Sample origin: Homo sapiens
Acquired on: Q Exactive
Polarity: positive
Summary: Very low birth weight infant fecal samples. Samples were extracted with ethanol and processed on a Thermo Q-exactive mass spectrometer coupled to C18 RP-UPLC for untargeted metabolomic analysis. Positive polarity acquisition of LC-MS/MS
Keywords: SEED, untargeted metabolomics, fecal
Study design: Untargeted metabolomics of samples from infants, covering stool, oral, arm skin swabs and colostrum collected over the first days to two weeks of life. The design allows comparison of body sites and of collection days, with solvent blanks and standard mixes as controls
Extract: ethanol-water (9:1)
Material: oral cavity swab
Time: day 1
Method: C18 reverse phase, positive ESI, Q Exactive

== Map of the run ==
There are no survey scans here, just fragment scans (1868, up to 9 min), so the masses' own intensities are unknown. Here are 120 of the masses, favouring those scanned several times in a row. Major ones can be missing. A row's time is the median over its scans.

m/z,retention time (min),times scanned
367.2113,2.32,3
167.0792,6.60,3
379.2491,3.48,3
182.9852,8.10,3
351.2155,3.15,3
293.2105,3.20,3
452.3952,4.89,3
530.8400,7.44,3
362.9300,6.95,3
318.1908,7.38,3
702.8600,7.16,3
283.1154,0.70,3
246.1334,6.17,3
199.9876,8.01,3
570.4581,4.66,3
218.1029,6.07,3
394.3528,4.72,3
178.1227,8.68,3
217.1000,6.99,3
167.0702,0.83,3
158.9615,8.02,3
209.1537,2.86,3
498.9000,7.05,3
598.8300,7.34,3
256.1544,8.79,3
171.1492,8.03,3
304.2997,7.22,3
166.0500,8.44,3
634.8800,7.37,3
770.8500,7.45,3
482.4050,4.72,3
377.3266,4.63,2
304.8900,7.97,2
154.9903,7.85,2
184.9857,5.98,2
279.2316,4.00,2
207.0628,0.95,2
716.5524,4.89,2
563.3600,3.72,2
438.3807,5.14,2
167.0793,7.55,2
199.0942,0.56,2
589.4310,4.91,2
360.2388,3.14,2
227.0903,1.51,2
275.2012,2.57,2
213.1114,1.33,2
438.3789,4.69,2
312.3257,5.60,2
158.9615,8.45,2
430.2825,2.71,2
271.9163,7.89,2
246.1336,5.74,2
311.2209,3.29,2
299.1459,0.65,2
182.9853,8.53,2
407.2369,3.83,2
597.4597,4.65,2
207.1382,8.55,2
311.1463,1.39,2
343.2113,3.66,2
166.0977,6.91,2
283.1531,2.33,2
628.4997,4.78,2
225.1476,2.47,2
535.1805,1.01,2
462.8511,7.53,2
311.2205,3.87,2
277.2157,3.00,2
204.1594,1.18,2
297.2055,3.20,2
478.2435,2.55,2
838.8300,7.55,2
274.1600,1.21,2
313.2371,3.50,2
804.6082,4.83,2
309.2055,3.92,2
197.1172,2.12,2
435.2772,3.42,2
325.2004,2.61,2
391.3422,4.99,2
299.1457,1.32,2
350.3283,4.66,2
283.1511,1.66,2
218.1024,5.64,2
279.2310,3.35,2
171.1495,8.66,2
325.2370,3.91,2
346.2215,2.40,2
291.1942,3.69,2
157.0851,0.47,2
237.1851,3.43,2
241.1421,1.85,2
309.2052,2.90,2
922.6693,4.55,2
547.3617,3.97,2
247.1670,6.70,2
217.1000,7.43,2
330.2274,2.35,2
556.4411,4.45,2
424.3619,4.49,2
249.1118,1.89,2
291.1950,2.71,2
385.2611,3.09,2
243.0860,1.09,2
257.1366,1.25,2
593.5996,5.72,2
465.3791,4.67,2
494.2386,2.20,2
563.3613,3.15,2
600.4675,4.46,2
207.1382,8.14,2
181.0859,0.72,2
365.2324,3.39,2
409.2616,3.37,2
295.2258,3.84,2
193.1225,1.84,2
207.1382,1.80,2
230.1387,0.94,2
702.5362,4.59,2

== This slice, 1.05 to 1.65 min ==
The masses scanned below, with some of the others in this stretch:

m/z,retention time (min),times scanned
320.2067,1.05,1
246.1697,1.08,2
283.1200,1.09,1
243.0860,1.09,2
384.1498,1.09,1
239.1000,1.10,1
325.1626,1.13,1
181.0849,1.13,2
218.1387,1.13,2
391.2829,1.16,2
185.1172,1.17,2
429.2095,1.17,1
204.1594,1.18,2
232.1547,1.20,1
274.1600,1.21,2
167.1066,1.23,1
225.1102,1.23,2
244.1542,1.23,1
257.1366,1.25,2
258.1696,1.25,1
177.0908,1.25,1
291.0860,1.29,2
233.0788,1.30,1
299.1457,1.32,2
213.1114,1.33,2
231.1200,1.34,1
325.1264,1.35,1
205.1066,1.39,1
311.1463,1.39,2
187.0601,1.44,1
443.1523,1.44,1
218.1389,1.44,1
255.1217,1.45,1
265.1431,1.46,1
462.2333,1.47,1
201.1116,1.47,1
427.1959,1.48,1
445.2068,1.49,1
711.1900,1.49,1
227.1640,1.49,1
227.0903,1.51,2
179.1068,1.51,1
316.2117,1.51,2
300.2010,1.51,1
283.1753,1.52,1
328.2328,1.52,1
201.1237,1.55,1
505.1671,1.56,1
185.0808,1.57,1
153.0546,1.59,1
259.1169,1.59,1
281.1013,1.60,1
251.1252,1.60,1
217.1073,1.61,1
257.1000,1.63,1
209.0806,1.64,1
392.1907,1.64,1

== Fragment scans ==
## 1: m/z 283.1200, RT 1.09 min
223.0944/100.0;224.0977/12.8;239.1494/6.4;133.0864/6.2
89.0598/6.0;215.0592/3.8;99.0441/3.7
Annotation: Small ions: 133.0864 C6H13O3+, 89.0598 C4H9O2+. No confident formula. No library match.

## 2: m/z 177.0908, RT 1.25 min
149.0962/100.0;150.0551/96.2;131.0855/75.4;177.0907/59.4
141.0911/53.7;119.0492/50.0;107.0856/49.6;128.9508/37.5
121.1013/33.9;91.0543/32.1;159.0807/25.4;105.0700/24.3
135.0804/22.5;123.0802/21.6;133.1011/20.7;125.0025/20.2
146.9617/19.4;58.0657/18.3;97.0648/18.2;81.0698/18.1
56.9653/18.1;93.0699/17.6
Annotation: Ion formula C11H13O2+; adduct and structure open. Confidence 1.00.
Peaks:
  81.0698 C6H9+
  91.0543 C7H7+
  93.0699 C7H9+
  97.0648 C6H9O+
  105.0700 C8H9+
  107.0856 C8H11+
  119.0492 C8H7O+
  121.1013 C9H13+
  131.0855 C10H11+
  133.1011 C10H13+
  135.0804 C9H11O+
  149.0962 C10H13O+
  159.0807 C11H11O+
  177.0907 C11H13O2+ precursor

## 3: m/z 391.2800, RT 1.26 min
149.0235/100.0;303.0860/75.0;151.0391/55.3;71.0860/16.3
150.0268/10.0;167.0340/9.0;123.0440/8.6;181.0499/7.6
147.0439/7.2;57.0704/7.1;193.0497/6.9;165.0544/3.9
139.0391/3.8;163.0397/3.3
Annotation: Small ions: 71.0860 C5H11+, 57.0704 C4H9+. No confident formula. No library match.

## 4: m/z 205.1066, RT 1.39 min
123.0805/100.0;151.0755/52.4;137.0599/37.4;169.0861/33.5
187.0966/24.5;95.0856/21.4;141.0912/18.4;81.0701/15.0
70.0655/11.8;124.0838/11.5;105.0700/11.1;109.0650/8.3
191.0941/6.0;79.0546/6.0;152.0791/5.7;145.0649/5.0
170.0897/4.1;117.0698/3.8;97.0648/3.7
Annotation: Mass differences fit H2O to 187.0966, 2 H2O to 169.0861, 3 H2O to 151.0755, CH2O2 + H2O to 141.0912. Small ions: 141.0912 C8H13O2+, 105.0700 C8H9+, 95.0856 C7H11+, 81.0701 C6H9+, 79.0546 C6H7+, 70.0655 C4H8N+. No confident formula. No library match.

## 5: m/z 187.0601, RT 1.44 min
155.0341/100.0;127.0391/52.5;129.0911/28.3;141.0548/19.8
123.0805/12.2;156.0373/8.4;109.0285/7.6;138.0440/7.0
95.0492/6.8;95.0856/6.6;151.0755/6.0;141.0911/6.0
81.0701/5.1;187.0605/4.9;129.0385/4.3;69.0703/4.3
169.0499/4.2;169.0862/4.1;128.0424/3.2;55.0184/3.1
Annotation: Likely formula C8H10O5 ([M+H]+, ion C8H11O5+). Confidence 0.94.
Peaks:
  69.0703 C5H9+
  81.0701 C6H9+
  95.0492 C6H7O+
  109.0285 C6H5O2+
  127.0391 C6H7O3+
  141.0548 C7H9O3+
  155.0341 C7H7O4+
  169.0499 C8H9O4+
  187.0605 C8H11O5+ precursor
Candidates for C8H10O5 [M+H]+, with the chance of each:
  0.14 methyl 2-(3-methoxy-5-oxo-2H-furan-2-yl)acetate, COC(=O)CC1OC(=O)C=C1OC
  0.03 methyl 4-methoxy-2-methyl-5-oxo-2H-furan-3-carboxylate, COC(=O)C1=C(OC)C(=O)OC1C
  0.83 other

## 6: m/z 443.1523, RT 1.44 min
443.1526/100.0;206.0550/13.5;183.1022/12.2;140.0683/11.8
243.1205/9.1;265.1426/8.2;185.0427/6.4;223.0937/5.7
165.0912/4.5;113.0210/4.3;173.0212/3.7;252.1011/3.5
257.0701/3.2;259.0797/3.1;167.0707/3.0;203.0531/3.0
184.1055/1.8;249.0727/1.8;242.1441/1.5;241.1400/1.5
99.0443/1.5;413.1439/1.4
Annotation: Likely formula C18H28O11 ([M+Na]+, ion C18H28NaO11+). Confidence 0.96.
Peaks:
  99.0443 C5H7O2+
  113.0210 C3H6NaO3+
  165.0912 C10H13O2+
  167.0707 C9H11O3+
  173.0212 C8H6NaO3+
  183.1022 C10H15O3+
  185.0427 C6H10NaO5+
  203.0531 C6H12NaO6+
  206.0550 C9H11NaO4+•
  223.0937 C10H16NaO4+
  241.1400 C11H22NaO4+
  243.1205 C10H20NaO5+
  249.0727 C11H14NaO5+
  259.0797 C9H16NaO7+
  413.1439 C17H26NaO10+
  443.1526 C18H28NaO11+ precursor

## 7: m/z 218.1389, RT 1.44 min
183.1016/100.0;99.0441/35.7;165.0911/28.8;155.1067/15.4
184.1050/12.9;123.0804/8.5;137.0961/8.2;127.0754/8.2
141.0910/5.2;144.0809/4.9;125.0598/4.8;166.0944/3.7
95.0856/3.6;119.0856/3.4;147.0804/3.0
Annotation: Likely formula C10H16O4 ([M+NH4]+, ion C10H20NO4+). Confidence 0.99.
Peaks:
  99.0441 C5H7O2+
  125.0598 C7H9O2+
  127.0754 C7H11O2+
  137.0961 C9H13O+
  141.0910 C8H13O2+
  155.1067 C9H15O2+
  165.0911 C10H13O2+
  183.1016 C10H15O3+
Candidates for C10H16O4 [M+NH4]+, with the chance of each:
  0.18 6,9-dioxo-decanoic acid, CC(=O)CCC(=O)CCCCC(=O)O
  0.82 other

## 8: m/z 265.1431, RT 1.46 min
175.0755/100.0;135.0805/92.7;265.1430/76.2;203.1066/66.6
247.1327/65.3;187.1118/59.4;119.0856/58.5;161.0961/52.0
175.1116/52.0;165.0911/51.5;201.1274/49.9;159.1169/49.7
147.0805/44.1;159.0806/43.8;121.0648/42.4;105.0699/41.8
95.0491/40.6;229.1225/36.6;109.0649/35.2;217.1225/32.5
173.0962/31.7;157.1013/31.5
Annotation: Ion formula C15H21O4+; adduct and structure open. Confidence 1.00.
Peaks:
  95.0491 C6H7O+
  105.0699 C8H9+
  109.0649 C7H9O+
  119.0856 C9H11+
  121.0648 C8H9O+
  135.0805 C9H11O+
  147.0805 C10H11O+
  157.1013 C12H13+
  159.0806 C11H11O+
  159.1169 C12H15+
  161.0961 C11H13O+
  165.0911 C10H13O2+
  173.0962 C12H13O+
  175.0755 C11H11O2+
  175.1116 C12H15O+
  187.1118 C13H15O+
  201.1274 C14H17O+
  203.1066 C13H15O2+
  217.1225 C14H17O2+
  229.1225 C15H17O2+
  247.1327 C15H19O3+
  265.1430 C15H21O4+ precursor

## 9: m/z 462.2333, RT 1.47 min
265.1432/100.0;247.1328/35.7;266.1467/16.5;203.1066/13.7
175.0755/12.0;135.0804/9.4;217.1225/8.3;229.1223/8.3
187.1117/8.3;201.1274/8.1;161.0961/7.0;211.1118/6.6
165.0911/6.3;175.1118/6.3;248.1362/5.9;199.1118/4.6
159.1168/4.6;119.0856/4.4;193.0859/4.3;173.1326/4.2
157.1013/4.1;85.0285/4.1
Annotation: Likely formula C21H32O10 ([M+NH4]+, ion C21H36NO10+). Confidence 0.99.
Peaks:
  85.0285 C4H5O2+
  119.0856 C9H11+
  135.0804 C9H11O+
  157.1013 C12H13+
  159.1168 C12H15+
  161.0961 C11H13O+
  165.0911 C10H13O2+
  173.1326 C13H17+
  175.0755 C11H11O2+
  175.1118 C12H15O+
  187.1117 C13H15O+
  193.0859 C11H13O3+
  199.1118 C14H15O+
  201.1274 C14H17O+
  203.1066 C13H15O2+
  211.1118 C15H15O+
  217.1225 C14H17O2+
  229.1223 C15H17O2+
  247.1328 C15H19O3+
  265.1432 C15H21O4+
Candidates for C21H32O10 [M+NH4]+, with the chance of each:
  0.28 dihydrophaseic acid 4-O-glucoside, CC(C=CC1(O)C2(C)COC1(C)CC(OC1OC(CO)C(O)C(O)C1O)C2)=CC(=O)O
  0.05 CC1C2(OC3OC(CO)C(O)C(O)C3O)CC34CC(=O)OC3(CC(O)C4C)C1(C)CO2
  0.67 other

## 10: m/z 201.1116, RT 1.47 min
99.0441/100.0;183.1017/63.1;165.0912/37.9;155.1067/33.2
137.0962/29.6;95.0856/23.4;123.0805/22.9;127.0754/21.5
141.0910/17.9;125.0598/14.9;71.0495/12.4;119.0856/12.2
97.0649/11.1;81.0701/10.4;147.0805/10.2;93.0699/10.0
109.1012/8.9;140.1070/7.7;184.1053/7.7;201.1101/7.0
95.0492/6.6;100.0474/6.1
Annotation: Elutes with scan 7, and together they fit one molecule, C10H16O4, as [M+NH4]+ there and [M+H]+ here. So this ion is probably C10H17O4+.
Peaks:
  71.0495 C4H7O+
  81.0701 C6H9+
  93.0699 C7H9+
  95.0492 C6H7O+
  95.0856 C7H11+
  97.0649 C6H9O+
  99.0441 C5H7O2+
  109.1012 C8H13+
  119.0856 C9H11+
  125.0598 C7H9O2+
  127.0754 C7H11O2+
  137.0962 C9H13O+
  141.0910 C8H13O2+
  147.0805 C10H11O+
  155.1067 C9H15O2+
  165.0912 C10H13O2+
  183.1017 C10H15O3+
  201.1101 C10H17O4+ precursor
Candidates for C10H16O4 [M+H]+, with the chance of each:
  0.31 6,9-dioxo-decanoic acid, CC(=O)CCC(=O)CCCCC(=O)O
  0.69 other

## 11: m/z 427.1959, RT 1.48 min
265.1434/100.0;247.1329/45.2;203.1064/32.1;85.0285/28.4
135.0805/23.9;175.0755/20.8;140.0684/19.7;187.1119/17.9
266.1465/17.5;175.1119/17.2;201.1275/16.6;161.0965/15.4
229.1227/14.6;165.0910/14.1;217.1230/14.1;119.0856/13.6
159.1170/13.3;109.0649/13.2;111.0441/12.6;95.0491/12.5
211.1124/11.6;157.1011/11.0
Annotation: Elutes with scan 9, and together they fit one molecule, C21H32O10, as [M+NH4]+ there and [M+H-H2O]+ here. The ion is then C21H31O9+.
Peaks:
  85.0285 C4H5O2+
  95.0491 C6H7O+
  109.0649 C7H9O+
  111.0441 C6H7O2+
  119.0856 C9H11+
  135.0805 C9H11O+
  157.1011 C12H13+
  159.1170 C12H15+
  161.0965 C11H13O+
  175.0755 C11H11O2+
  187.1119 C13H15O+
  201.1275 C14H17O+
  211.1124 C15H15O+
  217.1230 C14H17O2+
  229.1227 C15H17O2+
  247.1329 C15H19O3+
  265.1434 C15H21O4+

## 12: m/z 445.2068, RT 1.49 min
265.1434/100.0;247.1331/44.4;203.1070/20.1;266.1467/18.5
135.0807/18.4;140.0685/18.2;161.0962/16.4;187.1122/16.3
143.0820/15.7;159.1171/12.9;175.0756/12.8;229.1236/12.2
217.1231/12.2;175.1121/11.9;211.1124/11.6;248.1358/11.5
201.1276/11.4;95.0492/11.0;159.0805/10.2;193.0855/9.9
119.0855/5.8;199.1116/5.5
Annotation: Appears at about the same time as scan 9, and together they fit one molecule, C21H32O10, as [M+NH4]+ there and [M+H]+ here. C21H32O10, [M+H]+: CC(C=CC1(O)C2(C)COC1(C)CC(OC1OC(CO)C(O)C(O)C1O)C2)=CC(=O)O or an isomer (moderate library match).
Peaks:
  95.0492 C6H7O+
  119.0855 C9H11+
  135.0807 C9H11O+
  159.0805 C11H11O+
  159.1171 C12H15+
  161.0962 C11H13O+
  175.0756 C11H11O2+
  187.1122 C13H15O+
  193.0855 C11H13O3+
  199.1116 C14H15O+
  201.1276 C14H17O+
  211.1124 C15H15O+
  217.1231 C14H17O2+
  229.1236 C15H17O2+
  247.1331 C15H19O3+
  265.1434 C15H21O4+

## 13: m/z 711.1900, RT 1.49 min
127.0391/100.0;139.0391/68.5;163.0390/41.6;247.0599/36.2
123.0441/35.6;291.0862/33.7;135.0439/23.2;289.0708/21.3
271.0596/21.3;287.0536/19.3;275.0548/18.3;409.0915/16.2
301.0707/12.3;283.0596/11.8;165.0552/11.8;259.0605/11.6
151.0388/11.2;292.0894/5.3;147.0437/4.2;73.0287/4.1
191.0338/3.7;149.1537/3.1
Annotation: Likely formula C35H34O16 ([M+H]+, ion C35H35O16+). Confidence 0.96.
Peaks:
  73.0287 C3H5O2+
  123.0441 C7H7O2+
  127.0391 C6H7O3+
  135.0439 C8H7O2+
  139.0391 C7H7O3+
  147.0437 C9H7O2+
  151.0388 C8H7O3+
  163.0390 C9H7O3+
  165.0552 C9H9O3+
  247.0599 C13H11O5+
  259.0605 C14H11O5+
  271.0596 C15H11O5+
  275.0548 C14H11O6+
  283.0596 C16H11O5+
  287.0536 C15H11O6+
  289.0708 C15H13O6+
  291.0862 C15H15O6+
  301.0707 C16H13O6+
  409.0915 C22H17O8+
Candidates for C35H34O16 [M+H]+, with the chance of each:
  0.16 Oc1cc(O)c2c(c1)OC(c1ccc(O)c(O)c1)C(OC1OCC(O)C(O)C1O)C2c1c(O)cc(O)c2c1OC(c1ccc(O)c(O)c1)C(O)C2 (in silico)
  0.06 Oc1cc(O)c2c(c1)OC(c1ccc(O)c(O)c1)C(O)C2c1c(OC2OCC(O)C(O)C2O)cc(O)c2c1OC(c1ccc(O)c(O)c1)C(O)C2
  0.78 other

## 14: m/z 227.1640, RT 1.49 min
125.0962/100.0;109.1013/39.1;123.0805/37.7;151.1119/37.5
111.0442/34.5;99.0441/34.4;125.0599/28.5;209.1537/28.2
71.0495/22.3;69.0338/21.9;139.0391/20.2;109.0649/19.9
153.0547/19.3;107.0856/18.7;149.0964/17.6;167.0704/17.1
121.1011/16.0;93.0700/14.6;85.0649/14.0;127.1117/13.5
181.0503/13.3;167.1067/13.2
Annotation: Ion formula C13H23O3+; adduct and structure open. Confidence 1.00.
Peaks:
  69.0338 C4H5O+
  71.0495 C4H7O+
  85.0649 C5H9O+
  93.0700 C7H9+
  99.0441 C5H7O2+
  107.0856 C8H11+
  109.0649 C7H9O+
  109.1013 C8H13+
  111.0442 C6H7O2+
  121.1011 C9H13+
  125.0599 C7H9O2+
  125.0962 C8H13O+
  127.1117 C8H15O+
  149.0964 C10H13O+
  151.1119 C10H15O+
  167.1067 C10H15O2+
  209.1537 C13H21O2+

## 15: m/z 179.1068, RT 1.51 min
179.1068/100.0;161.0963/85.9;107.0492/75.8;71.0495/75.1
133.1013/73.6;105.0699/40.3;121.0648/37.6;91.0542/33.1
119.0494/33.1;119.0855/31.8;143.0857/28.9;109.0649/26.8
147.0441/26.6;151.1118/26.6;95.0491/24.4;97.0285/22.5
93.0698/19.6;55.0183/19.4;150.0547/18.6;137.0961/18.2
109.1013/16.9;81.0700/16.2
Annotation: Ion formula C11H15O2+; adduct and structure open. Confidence 1.00.
Peaks:
  55.0183 C3H3O+
  71.0495 C4H7O+
  81.0700 C6H9+
  91.0542 C7H7+
  93.0698 C7H9+
  95.0491 C6H7O+
  97.0285 C5H5O2+
  105.0699 C8H9+
  107.0492 C7H7O+
  109.0649 C7H9O+
  109.1013 C8H13+
  119.0494 C8H7O+
  119.0855 C9H11+
  121.0648 C8H9O+
  133.1013 C10H13+
  137.0961 C9H13O+
  143.0857 C11H11+
  151.1118 C10H15O+
  161.0963 C11H13O+
  179.1068 C11H15O2+ precursor

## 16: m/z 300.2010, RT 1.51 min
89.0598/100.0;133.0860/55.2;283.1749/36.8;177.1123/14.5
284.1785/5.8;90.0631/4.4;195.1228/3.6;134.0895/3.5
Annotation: Hexaethylene glycol, OCCOCCOCCOCCOCCOCCO; C12H26O7, [M+NH4]+. No standard was run. Confidence 0.94. Class: Organooxygen compounds.
Peaks:
  89.0598 C4H9O2+ (piece *CCOCCO)
  133.0860 C6H13O3+ (piece *CCOCCOCCO)
  283.1749 C12H27O7+
Candidates for C12H26O7 [M+NH4]+, with the chance of each:
  0.94 Hexaethylene glycol, OCCOCCOCCOCCOCCOCCO
  0.06 other

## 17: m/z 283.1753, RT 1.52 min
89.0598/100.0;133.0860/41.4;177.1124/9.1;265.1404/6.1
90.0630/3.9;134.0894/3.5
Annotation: Comes out with scan 16, and the two masses fit one molecule, C12H26O7, as [M+NH4]+ there and [M+H]+ here. Neutral formula C12H26O7 ([M+H]+); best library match Hexaethylene glycol, SMILES C(COCCOCCOCCO)OCCOCCO.
Peaks:
  89.0598 C4H9O2+ (piece *CCOCCO)
  133.0860 C6H13O3+ (piece *CCOCCOCCO)
  177.1124 C8H17O4+ (piece *CCOCCOCCOCCO)

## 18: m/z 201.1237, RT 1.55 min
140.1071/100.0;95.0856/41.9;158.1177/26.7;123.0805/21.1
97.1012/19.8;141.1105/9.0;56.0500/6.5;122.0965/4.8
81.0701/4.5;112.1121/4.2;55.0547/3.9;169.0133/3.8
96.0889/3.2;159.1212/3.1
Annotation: Ion formula C9H17N2O3+; adduct and structure open. Confidence 1.00.
Peaks:
  56.0500 C3H6N+
  81.0701 C6H9+
  95.0856 C7H11+
  97.1012 C7H13+
  112.1121 C7H14N+
  122.0965 C8H12N+
  140.1071 C8H14NO+
  158.1177 C8H16NO2+

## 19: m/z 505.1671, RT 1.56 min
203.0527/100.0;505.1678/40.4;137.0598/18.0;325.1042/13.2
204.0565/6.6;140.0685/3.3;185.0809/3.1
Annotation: Level 3: C23H30O11 | [M+Na]+ | Hovetrichoside A or isomer | COc1cc(C(OC2OC(CO)C(O)C(O)C2O)C(CO)c2ccc(O)c(OC)c2)ccc1O.
Peaks:
  137.0598 C8H9O2+
  203.0527 C6H12NaO6+
  325.1042 C17H18NaO5+
  505.1678 C23H30NaO11+ precursor

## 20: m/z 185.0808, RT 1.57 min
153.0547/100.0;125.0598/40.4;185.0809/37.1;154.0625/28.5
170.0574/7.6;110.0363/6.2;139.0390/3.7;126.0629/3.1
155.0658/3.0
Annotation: Level 2: 3,4,5-Trimethoxyphenol | C9H12O4 | [M+H]+ | COc1cc(O)cc(OC)c1OC.
Peaks:
  125.0598 C7H9O2+
  139.0390 C7H7O3+
  153.0547 C8H9O3+
  154.0625 C8H10O3+•
  185.0809 C9H13O4+ precursor

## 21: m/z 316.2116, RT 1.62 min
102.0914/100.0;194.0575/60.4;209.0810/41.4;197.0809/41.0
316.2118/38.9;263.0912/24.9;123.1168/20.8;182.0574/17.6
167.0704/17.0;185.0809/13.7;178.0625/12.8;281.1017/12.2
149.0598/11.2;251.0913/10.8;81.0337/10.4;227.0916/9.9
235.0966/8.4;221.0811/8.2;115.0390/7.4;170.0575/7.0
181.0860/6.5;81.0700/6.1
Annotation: Ion formula C16H30NO5+; adduct and structure open. This scan alone may not settle the call. Some main peaks are unassigned, so the spectrum may be mixed.

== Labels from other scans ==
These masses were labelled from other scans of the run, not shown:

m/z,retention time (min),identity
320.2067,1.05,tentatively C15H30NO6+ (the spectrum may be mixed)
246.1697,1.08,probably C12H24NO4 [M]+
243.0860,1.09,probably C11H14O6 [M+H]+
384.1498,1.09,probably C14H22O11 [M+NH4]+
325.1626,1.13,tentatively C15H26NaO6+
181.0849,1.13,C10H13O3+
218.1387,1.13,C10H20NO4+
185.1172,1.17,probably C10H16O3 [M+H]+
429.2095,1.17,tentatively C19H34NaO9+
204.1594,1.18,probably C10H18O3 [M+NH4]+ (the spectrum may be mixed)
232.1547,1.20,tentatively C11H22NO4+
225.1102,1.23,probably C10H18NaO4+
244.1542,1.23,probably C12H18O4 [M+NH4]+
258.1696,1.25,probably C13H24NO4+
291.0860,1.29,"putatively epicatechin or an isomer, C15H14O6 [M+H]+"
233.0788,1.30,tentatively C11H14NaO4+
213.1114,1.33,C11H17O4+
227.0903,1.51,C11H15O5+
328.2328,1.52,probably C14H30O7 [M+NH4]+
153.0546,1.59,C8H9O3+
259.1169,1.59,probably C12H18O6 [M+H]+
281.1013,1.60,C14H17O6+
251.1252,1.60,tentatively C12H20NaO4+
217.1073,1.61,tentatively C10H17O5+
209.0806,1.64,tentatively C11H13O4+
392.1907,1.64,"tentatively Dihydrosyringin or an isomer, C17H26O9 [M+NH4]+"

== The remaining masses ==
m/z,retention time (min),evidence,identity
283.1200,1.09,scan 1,unassigned
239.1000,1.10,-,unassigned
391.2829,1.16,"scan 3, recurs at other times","unassigned (perhaps background, or a peak's tail)"
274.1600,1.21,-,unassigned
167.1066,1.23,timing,probably [M+H-H2O]+ of the molecule that gives 185.1172 (C10H16O3)
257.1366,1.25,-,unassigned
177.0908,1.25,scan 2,C11H13O2+
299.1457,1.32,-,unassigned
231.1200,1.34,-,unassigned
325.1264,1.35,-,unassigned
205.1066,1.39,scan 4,unassigned
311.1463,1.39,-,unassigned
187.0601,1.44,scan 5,probably C8H10O5 [M+H]+
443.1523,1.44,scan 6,probably C18H28O11 [M+Na]+
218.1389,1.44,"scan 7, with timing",probably [M+NH4]+ of the molecule that gives 201.1116 (C10H16O4)
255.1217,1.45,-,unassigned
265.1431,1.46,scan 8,C15H21O4+
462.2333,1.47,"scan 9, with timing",probably [M+NH4]+ of the molecule that gives 445.2068 (C21H32O10)
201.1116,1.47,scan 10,probably C10H16O4 [M+H]+
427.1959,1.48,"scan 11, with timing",probably [M+H-H2O]+ of the molecule that gives 445.2068 (C21H32O10)
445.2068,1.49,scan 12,"tentatively CC(C=CC1(O)C2(C)COC1(C)CC(OC1OC(CO)C(O)C(O)C1O)C2)=CC(=O)O or an isomer, C21H32O10 [M+H]+"
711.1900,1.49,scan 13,probably C35H34O16 [M+H]+
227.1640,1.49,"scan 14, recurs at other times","C13H23O3+ (perhaps background, or a peak's tail)"
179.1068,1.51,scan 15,C11H15O2+
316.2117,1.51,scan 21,probably C16H30NO5+ (the spectrum may be mixed)
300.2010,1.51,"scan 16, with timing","probably [M+NH4]+ of the molecule that gives 283.1753 (putatively Hexaethylene glycol), usually a lab contaminant"
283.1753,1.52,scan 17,"putatively Hexaethylene glycol, C12H26O7 [M+H]+, usually a lab contaminant"
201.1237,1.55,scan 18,C9H17N2O3+
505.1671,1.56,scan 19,"tentatively Hovetrichoside A or an isomer, C23H30O11 [M+Na]+"
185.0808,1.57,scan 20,"putatively 3,4,5-Trimethoxyphenol, C9H12O4 [M+H]+"
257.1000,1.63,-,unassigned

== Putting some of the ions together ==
- At 1.17 min, 2 masses probably come from one molecule, C10H16O3: 185.1172 [M+H]+ and 167.1066 [M+H-H2O]+.
- At 1.47 min, 2 masses probably come from one molecule, C10H16O4: 201.1116 [M+H]+ and 218.1389 [M+NH4]+.
- At 1.49 min, 3 masses probably come from one molecule, tentatively CC(C=CC1(O)C2(C)COC1(C)CC(OC1OC(CO)C(O)C(O)C1O)C2)=CC(=O)O or an isomer (C21H32O10): 445.2068 [M+H]+, 462.2333 [M+NH4]+ and 427.1959 [M+H-H2O]+.
- At 1.52 min, 2 masses probably come from one molecule, putatively Hexaethylene glycol (C12H26O7), usually a lab contaminant: 283.1753 [M+H]+ and 300.2010 [M+NH4]+.